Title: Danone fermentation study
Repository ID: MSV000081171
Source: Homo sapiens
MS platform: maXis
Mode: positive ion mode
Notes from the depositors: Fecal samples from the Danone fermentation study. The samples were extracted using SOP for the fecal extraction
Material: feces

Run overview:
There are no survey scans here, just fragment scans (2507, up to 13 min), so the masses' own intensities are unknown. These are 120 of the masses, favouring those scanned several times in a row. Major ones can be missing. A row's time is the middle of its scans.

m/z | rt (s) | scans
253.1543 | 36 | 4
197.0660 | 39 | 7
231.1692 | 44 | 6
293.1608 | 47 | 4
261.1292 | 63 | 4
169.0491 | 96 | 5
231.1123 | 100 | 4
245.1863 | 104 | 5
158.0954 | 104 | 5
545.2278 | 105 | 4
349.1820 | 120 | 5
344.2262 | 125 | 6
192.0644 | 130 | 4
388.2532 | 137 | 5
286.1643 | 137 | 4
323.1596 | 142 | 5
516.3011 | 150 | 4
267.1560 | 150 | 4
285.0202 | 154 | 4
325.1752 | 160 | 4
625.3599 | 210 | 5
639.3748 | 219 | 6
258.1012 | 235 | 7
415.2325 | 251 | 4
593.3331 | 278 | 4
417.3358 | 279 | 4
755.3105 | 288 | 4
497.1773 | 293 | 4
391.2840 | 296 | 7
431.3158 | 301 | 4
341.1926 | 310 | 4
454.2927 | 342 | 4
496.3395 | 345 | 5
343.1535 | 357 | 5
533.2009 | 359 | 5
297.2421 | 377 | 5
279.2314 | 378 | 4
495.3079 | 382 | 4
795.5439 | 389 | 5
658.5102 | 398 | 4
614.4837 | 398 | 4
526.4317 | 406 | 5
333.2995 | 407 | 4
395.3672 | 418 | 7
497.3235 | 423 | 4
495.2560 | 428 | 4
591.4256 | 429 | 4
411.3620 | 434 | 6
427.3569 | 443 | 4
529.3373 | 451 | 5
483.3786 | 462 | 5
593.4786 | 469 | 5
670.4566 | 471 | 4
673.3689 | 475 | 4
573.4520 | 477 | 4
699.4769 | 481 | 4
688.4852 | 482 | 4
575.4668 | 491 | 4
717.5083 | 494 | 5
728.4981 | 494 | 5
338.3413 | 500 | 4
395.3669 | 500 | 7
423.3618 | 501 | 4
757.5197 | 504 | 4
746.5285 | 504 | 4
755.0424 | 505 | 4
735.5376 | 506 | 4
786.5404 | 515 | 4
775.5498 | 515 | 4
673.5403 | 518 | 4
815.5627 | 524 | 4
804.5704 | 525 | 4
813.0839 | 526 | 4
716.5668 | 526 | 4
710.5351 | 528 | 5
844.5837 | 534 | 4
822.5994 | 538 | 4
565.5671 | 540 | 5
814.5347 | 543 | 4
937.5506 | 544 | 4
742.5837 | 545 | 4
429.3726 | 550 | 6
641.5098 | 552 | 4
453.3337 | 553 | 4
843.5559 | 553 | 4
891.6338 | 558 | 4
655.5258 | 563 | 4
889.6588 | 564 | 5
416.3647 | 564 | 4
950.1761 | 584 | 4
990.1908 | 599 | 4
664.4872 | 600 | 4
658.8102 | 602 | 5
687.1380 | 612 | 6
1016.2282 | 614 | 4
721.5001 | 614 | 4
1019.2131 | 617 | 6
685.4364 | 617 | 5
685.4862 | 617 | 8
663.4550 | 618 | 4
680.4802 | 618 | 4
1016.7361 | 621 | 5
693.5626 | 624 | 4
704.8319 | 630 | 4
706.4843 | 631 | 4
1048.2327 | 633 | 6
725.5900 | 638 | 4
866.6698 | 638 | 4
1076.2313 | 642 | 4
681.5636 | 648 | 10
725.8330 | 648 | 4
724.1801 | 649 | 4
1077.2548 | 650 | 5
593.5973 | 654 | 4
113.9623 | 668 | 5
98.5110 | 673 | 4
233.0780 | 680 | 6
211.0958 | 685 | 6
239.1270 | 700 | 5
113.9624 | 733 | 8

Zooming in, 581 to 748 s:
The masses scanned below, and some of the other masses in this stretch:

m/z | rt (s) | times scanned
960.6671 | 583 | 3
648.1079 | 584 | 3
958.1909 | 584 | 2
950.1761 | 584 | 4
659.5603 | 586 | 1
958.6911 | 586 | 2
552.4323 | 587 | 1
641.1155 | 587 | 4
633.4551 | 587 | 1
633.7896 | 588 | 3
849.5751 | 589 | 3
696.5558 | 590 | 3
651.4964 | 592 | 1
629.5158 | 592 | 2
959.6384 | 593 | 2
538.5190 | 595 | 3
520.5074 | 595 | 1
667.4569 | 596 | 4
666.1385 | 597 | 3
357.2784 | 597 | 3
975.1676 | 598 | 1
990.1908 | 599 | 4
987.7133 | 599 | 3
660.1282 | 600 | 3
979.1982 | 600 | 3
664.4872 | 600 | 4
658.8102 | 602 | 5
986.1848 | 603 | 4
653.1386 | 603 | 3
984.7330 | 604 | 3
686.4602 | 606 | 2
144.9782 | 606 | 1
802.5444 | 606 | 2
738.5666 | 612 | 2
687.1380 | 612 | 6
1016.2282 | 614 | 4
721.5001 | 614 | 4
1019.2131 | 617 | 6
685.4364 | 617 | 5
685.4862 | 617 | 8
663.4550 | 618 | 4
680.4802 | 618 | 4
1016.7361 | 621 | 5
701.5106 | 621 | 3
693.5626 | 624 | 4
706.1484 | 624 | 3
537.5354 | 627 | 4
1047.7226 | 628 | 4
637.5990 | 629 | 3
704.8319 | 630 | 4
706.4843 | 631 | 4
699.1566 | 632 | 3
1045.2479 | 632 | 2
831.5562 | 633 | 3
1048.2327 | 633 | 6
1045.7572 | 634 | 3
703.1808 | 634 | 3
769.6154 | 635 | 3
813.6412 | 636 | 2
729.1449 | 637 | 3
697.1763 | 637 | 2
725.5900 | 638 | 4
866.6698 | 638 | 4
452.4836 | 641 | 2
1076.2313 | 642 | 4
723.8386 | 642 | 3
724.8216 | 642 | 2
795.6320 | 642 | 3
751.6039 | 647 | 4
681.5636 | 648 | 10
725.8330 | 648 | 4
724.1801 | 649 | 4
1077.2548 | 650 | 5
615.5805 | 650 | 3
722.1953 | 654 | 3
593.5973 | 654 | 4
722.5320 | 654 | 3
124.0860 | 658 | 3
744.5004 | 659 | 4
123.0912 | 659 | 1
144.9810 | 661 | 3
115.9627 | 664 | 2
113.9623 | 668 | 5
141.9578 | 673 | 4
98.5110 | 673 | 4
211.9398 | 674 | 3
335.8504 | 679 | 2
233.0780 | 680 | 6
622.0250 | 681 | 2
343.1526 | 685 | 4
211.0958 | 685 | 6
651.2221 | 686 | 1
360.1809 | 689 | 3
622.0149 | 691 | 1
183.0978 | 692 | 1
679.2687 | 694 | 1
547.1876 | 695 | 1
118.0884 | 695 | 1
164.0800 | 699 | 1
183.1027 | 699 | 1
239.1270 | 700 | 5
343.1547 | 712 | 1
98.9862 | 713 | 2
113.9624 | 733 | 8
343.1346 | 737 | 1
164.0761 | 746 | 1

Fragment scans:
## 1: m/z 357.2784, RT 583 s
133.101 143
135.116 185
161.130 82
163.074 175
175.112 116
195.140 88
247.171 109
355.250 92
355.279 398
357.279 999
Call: Ion formula probably C24H37O2+.

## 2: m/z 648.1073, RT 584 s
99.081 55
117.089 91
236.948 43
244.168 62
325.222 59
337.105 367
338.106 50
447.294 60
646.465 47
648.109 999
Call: By mass alone: 99.081 C6H11O+.

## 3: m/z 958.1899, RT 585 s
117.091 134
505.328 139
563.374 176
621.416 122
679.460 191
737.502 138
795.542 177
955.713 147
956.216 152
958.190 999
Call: By mass alone: 117.091 C6H13O2+.

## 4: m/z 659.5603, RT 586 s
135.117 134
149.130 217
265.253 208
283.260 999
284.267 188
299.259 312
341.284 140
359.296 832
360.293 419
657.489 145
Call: Ion formula probably C42H75O5+. A better scan would help confirm this.

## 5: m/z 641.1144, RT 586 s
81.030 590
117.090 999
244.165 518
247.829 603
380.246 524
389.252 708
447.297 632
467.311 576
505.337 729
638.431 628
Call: Ion formula probably C30H25O16+. A better scan would help confirm this. Some main peaks are unassigned, so the spectrum may be mixed.

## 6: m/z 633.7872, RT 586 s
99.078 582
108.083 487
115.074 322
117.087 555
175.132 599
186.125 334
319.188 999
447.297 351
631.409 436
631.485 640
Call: No confident match or formula.

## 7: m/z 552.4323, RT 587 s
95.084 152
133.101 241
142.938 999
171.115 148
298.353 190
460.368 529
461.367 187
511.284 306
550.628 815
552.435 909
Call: Precursor loses C3H9NO2 to 461.367. By mass alone: 133.101 C10H13+.

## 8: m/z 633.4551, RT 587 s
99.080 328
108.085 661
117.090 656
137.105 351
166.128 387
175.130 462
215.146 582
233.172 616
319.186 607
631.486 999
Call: By mass alone: 99.080 C6H11O+.

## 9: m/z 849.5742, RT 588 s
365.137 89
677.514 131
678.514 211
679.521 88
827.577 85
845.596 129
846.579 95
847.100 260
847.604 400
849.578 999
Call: No annotation.

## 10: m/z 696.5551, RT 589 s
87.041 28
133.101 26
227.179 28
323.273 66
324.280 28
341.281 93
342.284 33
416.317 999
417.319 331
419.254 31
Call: Ion formula C44H74NO5+; adduct and structure open.

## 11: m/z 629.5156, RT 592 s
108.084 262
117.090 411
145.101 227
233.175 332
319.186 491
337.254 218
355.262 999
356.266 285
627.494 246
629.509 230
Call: Ion formula C40H69O5+; adduct and structure open.

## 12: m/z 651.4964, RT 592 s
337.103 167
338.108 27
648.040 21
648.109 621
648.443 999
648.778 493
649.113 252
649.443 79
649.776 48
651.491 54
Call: Ion formula probably C40H68NaO5+. Another ion of the same compound would help confirm this. Some main peaks are unassigned, so the spectrum may be mixed.

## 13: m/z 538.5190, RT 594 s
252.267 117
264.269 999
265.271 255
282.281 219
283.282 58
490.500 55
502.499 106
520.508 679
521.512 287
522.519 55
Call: Cer 18:1;O2/16:0, C34H67NO3, [M+H]+ (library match).
Peak formulas, by exact mass: 520.508 C34H66NO2+ (loss of H2O); 252.267 C17H34N+

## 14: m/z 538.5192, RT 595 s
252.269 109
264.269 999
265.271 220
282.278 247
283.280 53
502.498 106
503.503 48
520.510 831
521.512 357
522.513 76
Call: Level 3: Cer 18:1;O2/16:0 | C34H67NO3 | [M+H]+. Double-bond positions are not determined.
Peak formulas, by exact mass: 502.498 C34H64NO+ (loss of 2 H2O); 282.278 C18H36NO+; 252.269 C17H34N+

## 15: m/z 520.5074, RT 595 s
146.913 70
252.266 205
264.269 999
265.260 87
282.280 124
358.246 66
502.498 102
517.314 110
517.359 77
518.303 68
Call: Elutes with scan 13, and together they fit one molecule, C34H67NO3, as [M+H]+ there and [M+H-H2O]+ here. So this ion is probably C34H66NO2+.

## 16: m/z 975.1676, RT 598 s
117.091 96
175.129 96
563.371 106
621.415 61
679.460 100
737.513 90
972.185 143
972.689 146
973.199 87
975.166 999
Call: By mass alone: 117.091 C6H13O2+.

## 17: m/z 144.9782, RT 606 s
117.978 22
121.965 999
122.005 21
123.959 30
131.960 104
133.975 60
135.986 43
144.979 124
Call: Likely inorganic or metal-containing ion. (p = 0.80)

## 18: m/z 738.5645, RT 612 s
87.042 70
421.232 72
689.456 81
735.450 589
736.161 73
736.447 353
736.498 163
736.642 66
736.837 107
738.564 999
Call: Ion formula probably C44H77NNaO6+. Another ion of the same compound would help confirm this.

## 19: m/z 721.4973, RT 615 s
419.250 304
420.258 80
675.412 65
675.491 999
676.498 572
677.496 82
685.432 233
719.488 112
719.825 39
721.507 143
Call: Precursor loses CH2O2 to 675.491. Ranked ion formulas (unconfirmed): C40H69N2O9+ 0.52. Top candidate: [M+H]+ of C40H68N2O9. Under C40H69N2O9+: peaks explained: 675.491 C39H67N2O7+, 420.258 C20H38NO8+.

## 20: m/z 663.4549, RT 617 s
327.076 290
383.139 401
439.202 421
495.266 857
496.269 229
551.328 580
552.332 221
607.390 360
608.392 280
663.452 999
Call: [M+H]+, C42H63O4P, CC(C)(C)c1ccc(OP(=O)(Oc2ccc(C(C)(C)C)cc2C(C)(C)C)Oc2ccc(C(C)(C)C)cc2C(C)(C)C)c(C(C)(C)C)c1, Tris(2,4-di-tert-butylphenyl)phosphate [level 2].
Peak formulas, by exact mass: 663.452 precursor; 608.392 C38H57O4P+•; 607.390 C38H56O4P+ (loss of C4H8); 551.328 C34H48O4P+; 439.202 C26H32O4P+; 383.139 C22H24O4P+; 327.076 C18H16O4P+

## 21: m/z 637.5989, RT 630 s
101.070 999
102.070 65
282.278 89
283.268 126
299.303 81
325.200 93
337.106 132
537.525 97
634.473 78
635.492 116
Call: Likely inorganic or metal-containing ion. A better scan would help confirm this. (p = 0.78)

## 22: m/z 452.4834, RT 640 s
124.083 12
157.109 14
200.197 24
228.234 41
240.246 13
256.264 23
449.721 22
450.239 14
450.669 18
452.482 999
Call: Ion formula probably C30H62NO+. A better scan would help confirm this.

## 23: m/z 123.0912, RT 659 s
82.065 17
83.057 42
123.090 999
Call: Ion formula probably C7H11N2+. A better scan would help confirm this.

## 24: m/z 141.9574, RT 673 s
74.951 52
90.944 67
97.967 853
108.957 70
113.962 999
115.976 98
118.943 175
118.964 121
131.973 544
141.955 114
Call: Likely inorganic or metal-containing ion. (p = 0.80)

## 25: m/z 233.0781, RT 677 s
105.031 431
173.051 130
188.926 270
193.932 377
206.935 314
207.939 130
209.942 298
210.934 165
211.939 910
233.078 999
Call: Ion formula C11H14NaO4+; adduct and structure open. Another ion of the same compound would help confirm this. Some main peaks are unassigned, so the spectrum may be mixed.

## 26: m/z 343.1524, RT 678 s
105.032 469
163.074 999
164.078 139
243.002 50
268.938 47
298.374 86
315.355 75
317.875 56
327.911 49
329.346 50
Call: [M+H]+ of C20H22O5; best candidate, uncertain: Di(propylene glycol) dibenzoate, CC(COCC(C)OC(=O)c1ccccc1)OC(=O)c1ccccc1. (p = 0.52).
Possible structures for C20H22O5 [M+H]+ (probability): Di(propylene glycol) dibenzoate, CC(COCC(C)OC(=O)c1ccccc1)OC(=O)c1ccccc1: 0.52; 2-(2-benzoyloxypropoxy)propyl benzoate, CC(COC(=O)c1ccccc1)OCC(C)OC(=O)c1ccccc1: 0.08; 3-(3-benzoyloxypropoxy)propyl benzoate, O=C(OCCCOCCCOC(=O)c1ccccc1)c1ccccc1: 0.08; not listed: 0.32
Peak formulas, by exact mass: 163.074 C10H11O2+

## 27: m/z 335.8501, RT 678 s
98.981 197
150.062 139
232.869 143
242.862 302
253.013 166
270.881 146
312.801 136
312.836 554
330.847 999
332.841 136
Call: Likely inorganic or metal-containing ion. (p = 0.65)

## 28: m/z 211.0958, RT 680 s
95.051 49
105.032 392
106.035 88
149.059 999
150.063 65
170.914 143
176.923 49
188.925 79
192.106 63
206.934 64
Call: Ion C11H15O4+, likely [M+H]+ of C11H14O4; structure open. (p = 0.72).
Possible structures for C11H14O4 [M+H]+ (probability): 2-(2-Hydroxyethoxy)ethyl benzoate, O=C(OCCOCCO)c1ccccc1: 0.38; 2-(methoxymethoxy)ethyl benzoate, COCOCCOC(=O)c1ccccc1: 0.11; not listed: 0.51
Peak formulas, by exact mass: 149.059 C9H9O2+ (loss of C2H6O2)

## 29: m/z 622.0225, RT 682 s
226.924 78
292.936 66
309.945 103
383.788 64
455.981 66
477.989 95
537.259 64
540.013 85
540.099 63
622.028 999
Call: Likely inorganic or metal-containing ion. (p = 0.65)

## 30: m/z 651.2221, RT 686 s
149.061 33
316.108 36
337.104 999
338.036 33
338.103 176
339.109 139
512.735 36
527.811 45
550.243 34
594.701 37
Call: Ion formula C36H36NaO10+; adduct and structure open. A better scan would help confirm this. (p = 0.95)

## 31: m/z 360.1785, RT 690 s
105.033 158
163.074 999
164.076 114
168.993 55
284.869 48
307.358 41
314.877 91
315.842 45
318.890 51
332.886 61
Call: Ion formula probably C20H26NO5+. A better scan would help confirm this. (p = 0.90).
Peak formulas, by exact mass: 163.074 C10H11O2+; 105.033 C7H5O+

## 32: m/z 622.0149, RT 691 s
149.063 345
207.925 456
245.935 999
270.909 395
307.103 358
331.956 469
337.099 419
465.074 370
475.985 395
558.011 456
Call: Likely inorganic or metal-containing ion. (p = 0.65)

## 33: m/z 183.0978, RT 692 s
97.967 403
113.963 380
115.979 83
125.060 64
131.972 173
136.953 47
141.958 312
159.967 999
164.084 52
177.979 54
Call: Likely inorganic or metal-containing ion. (p = 0.80)

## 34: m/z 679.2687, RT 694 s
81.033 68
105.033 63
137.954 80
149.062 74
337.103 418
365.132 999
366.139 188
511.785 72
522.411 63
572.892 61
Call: By mass alone: 81.033 C5H5O+.

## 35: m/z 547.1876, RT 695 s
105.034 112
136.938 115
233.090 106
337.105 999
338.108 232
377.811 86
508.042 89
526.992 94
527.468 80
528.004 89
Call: Ion formula probably C30H31N2O6S+. A better scan would help confirm this. (p = 0.78).
Peak formulas, by exact mass: 337.105 C20H17O5+; 233.090 C12H13N2O3+

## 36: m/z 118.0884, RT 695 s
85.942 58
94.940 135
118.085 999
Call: Ion formula probably C5H12NO2+.

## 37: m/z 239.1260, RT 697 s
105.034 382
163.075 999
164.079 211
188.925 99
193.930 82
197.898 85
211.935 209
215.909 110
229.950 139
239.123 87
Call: Ion formula C13H19O4+; adduct and structure open. A better scan would help confirm this.

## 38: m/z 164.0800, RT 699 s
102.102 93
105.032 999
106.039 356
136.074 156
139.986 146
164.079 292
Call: By mass alone: 106.039 C5H4N3+.

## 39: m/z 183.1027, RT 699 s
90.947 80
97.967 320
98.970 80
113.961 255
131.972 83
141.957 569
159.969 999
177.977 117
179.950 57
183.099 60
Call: Likely inorganic or metal-containing ion. (p = 0.80)

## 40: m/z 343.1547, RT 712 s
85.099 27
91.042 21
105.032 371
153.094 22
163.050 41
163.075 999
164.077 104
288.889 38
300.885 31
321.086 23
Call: Likely Di(propylene glycol) dibenzoate, CC(COCC(C)OC(=O)c1ccccc1)OC(=O)c1ccccc1 or a close isomer (C20H22O5, [M+H]+). A better scan would help confirm this. (p = 0.79).
Possible structures for C20H22O5 [M+H]+ (probability): Di(propylene glycol) dibenzoate, CC(COCC(C)OC(=O)c1ccccc1)OC(=O)c1ccccc1: 0.39; 2-(2-benzoyloxypropoxy)propyl benzoate, CC(COC(=O)c1ccccc1)OCC(C)OC(=O)c1ccccc1: 0.09; 3-(3-benzoyloxypropoxy)propyl benzoate, O=C(OCCCOCCCOC(=O)c1ccccc1)c1ccccc1: 0.08; 2-(1-benzoyloxypropan-2-yloxy)propyl benzoate, CC(COC(=O)c1ccccc1)OC(C)COC(=O)c1ccccc1: 0.07; not listed: 0.37
Peak formulas, by exact mass: 163.075 C10H11O2+; 105.032 C7H5O+

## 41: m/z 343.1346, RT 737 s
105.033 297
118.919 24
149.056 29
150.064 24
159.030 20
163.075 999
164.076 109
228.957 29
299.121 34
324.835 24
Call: Ranked ion formulas (unconfirmed): C11H23N2O10+ 0.13.

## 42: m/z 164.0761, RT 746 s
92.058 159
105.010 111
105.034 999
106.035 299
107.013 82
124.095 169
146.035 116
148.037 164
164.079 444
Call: Ion formula probably C8H12NaO2+. What was isolated is the M+1 isotope of that ion.

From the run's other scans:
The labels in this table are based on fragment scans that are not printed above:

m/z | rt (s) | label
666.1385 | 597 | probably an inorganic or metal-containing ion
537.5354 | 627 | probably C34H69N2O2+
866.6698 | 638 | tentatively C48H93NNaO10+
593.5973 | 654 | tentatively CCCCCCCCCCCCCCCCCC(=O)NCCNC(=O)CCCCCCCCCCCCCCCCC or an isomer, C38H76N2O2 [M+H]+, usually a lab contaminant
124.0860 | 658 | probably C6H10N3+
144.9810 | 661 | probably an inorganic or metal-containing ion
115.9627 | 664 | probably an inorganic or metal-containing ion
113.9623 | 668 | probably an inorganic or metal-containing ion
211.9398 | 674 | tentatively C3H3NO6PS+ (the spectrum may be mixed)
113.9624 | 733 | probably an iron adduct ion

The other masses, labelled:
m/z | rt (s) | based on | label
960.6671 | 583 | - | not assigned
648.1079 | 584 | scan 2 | not assigned
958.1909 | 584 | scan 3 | not assigned
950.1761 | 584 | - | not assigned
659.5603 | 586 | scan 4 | tentatively C42H75O5+
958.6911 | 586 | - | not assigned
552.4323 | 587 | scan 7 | not assigned
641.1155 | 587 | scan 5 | tentatively C30H25O16+ (the spectrum may be mixed)
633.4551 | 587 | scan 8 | not assigned
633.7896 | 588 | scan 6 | not assigned
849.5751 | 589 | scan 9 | not assigned
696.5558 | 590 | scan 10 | probably C44H74NO5+
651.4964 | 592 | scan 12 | tentatively C40H68NaO5+ (the spectrum may be mixed)
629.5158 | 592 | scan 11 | probably C40H69O5+
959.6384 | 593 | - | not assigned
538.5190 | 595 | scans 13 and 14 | putatively Cer 18:1;O2/16:0, C34H67NO3 [M+H]+
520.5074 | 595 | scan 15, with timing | probably [M+H-H2O]+ of the molecule that gives 538.5190 (putatively Cer 18:1;O2/16:0)
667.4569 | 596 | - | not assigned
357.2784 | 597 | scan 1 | tentatively C24H37O2+
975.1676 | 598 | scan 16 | not assigned
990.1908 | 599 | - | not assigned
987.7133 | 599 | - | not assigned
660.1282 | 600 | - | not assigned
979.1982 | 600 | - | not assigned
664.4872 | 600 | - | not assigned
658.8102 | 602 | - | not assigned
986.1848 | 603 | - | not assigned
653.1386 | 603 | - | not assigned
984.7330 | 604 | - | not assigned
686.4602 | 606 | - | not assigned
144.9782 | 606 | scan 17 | probably an inorganic or metal-containing ion
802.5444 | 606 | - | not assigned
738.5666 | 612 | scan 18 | tentatively C44H77NNaO6+
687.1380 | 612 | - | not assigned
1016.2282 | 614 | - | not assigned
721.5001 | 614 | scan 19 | not assigned
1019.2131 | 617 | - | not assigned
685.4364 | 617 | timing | probably [M+Na]+ of the molecule that gives 663.4550 (putatively Tris(2,4-di-tert-butylphenyl)phosphate), usually a lab contaminant
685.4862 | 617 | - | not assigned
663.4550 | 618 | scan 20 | putatively Tris(2,4-di-tert-butylphenyl)phosphate, C42H63O4P [M+H]+, usually a lab contaminant
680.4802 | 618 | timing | probably [M+NH4]+ of the molecule that gives 663.4550 (putatively Tris(2,4-di-tert-butylphenyl)phosphate), usually a lab contaminant
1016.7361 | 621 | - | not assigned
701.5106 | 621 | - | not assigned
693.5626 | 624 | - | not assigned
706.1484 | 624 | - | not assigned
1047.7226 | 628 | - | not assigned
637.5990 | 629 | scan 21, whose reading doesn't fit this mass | not assigned
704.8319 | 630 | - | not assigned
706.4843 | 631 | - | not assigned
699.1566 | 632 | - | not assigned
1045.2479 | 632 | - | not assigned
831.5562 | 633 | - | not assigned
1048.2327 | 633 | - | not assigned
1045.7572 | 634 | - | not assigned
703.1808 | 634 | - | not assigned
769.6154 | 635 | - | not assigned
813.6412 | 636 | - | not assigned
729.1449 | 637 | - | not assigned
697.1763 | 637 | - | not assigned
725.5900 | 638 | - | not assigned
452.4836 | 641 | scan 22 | tentatively C30H62NO+
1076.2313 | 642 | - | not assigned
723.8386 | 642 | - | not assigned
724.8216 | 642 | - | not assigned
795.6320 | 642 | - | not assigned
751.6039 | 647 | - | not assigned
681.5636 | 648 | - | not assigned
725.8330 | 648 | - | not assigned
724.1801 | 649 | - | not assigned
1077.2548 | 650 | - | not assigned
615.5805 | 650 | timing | probably [M+Na]+ of the molecule that gives 593.5973 (C38H76N2O2), usually a lab contaminant
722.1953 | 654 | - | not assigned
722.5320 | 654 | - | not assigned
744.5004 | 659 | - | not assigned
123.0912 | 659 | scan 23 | tentatively C7H11N2+
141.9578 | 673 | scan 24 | probably an inorganic or metal-containing ion
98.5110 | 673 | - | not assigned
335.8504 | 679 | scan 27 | probably an inorganic or metal-containing ion
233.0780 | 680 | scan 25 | probably C11H14NaO4+ (the spectrum may be mixed)
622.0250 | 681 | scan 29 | probably an inorganic or metal-containing ion
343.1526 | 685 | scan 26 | tentatively Di(propylene glycol) dibenzoate, C20H22O5 [M+H]+, usually a lab contaminant
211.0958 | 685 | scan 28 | probably C11H14O4 [M+H]+
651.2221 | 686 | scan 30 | probably C36H36NaO10+
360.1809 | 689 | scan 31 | tentatively C20H26NO5+
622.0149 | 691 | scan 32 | probably an inorganic or metal-containing ion
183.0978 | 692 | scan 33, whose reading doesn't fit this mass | not assigned
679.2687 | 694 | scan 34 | not assigned
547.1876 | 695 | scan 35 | tentatively C30H31N2O6S+
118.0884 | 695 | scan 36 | tentatively C5H12NO2+
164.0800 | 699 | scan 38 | not assigned
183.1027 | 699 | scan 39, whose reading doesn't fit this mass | not assigned
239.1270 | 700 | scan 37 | probably C13H19O4+
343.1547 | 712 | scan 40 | likely Di(propylene glycol) dibenzoate or an isomer, C20H22O5 [M+H]+, usually a lab contaminant
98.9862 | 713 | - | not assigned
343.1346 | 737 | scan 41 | not assigned
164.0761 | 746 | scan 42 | perhaps an isotope peak of C8H12NaO2+

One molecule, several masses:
- At 595 s, 2 masses probably come from one molecule, putatively Cer 18:1;O2/16:0 (C34H67NO3): 538.5190 [M+H]+ and 520.5074 [M+H-H2O]+.
- At 618 s, 3 masses probably come from one molecule, putatively Tris(2,4-di-tert-butylphenyl)phosphate (C42H63O4P), usually a lab contaminant: 663.4550 [M+H]+, 685.4364 [M+Na]+ and 680.4802 [M+NH4]+.
- At 654 s, 2 masses probably come from one molecule, tentatively CCCCCCCCCCCCCCCCCC(=O)NCCNC(=O)CCCCCCCCCCCCCCCCC or an isomer (C38H76N2O2), usually a lab contaminant: 593.5973 [M+H]+ and 615.5805 [M+Na]+.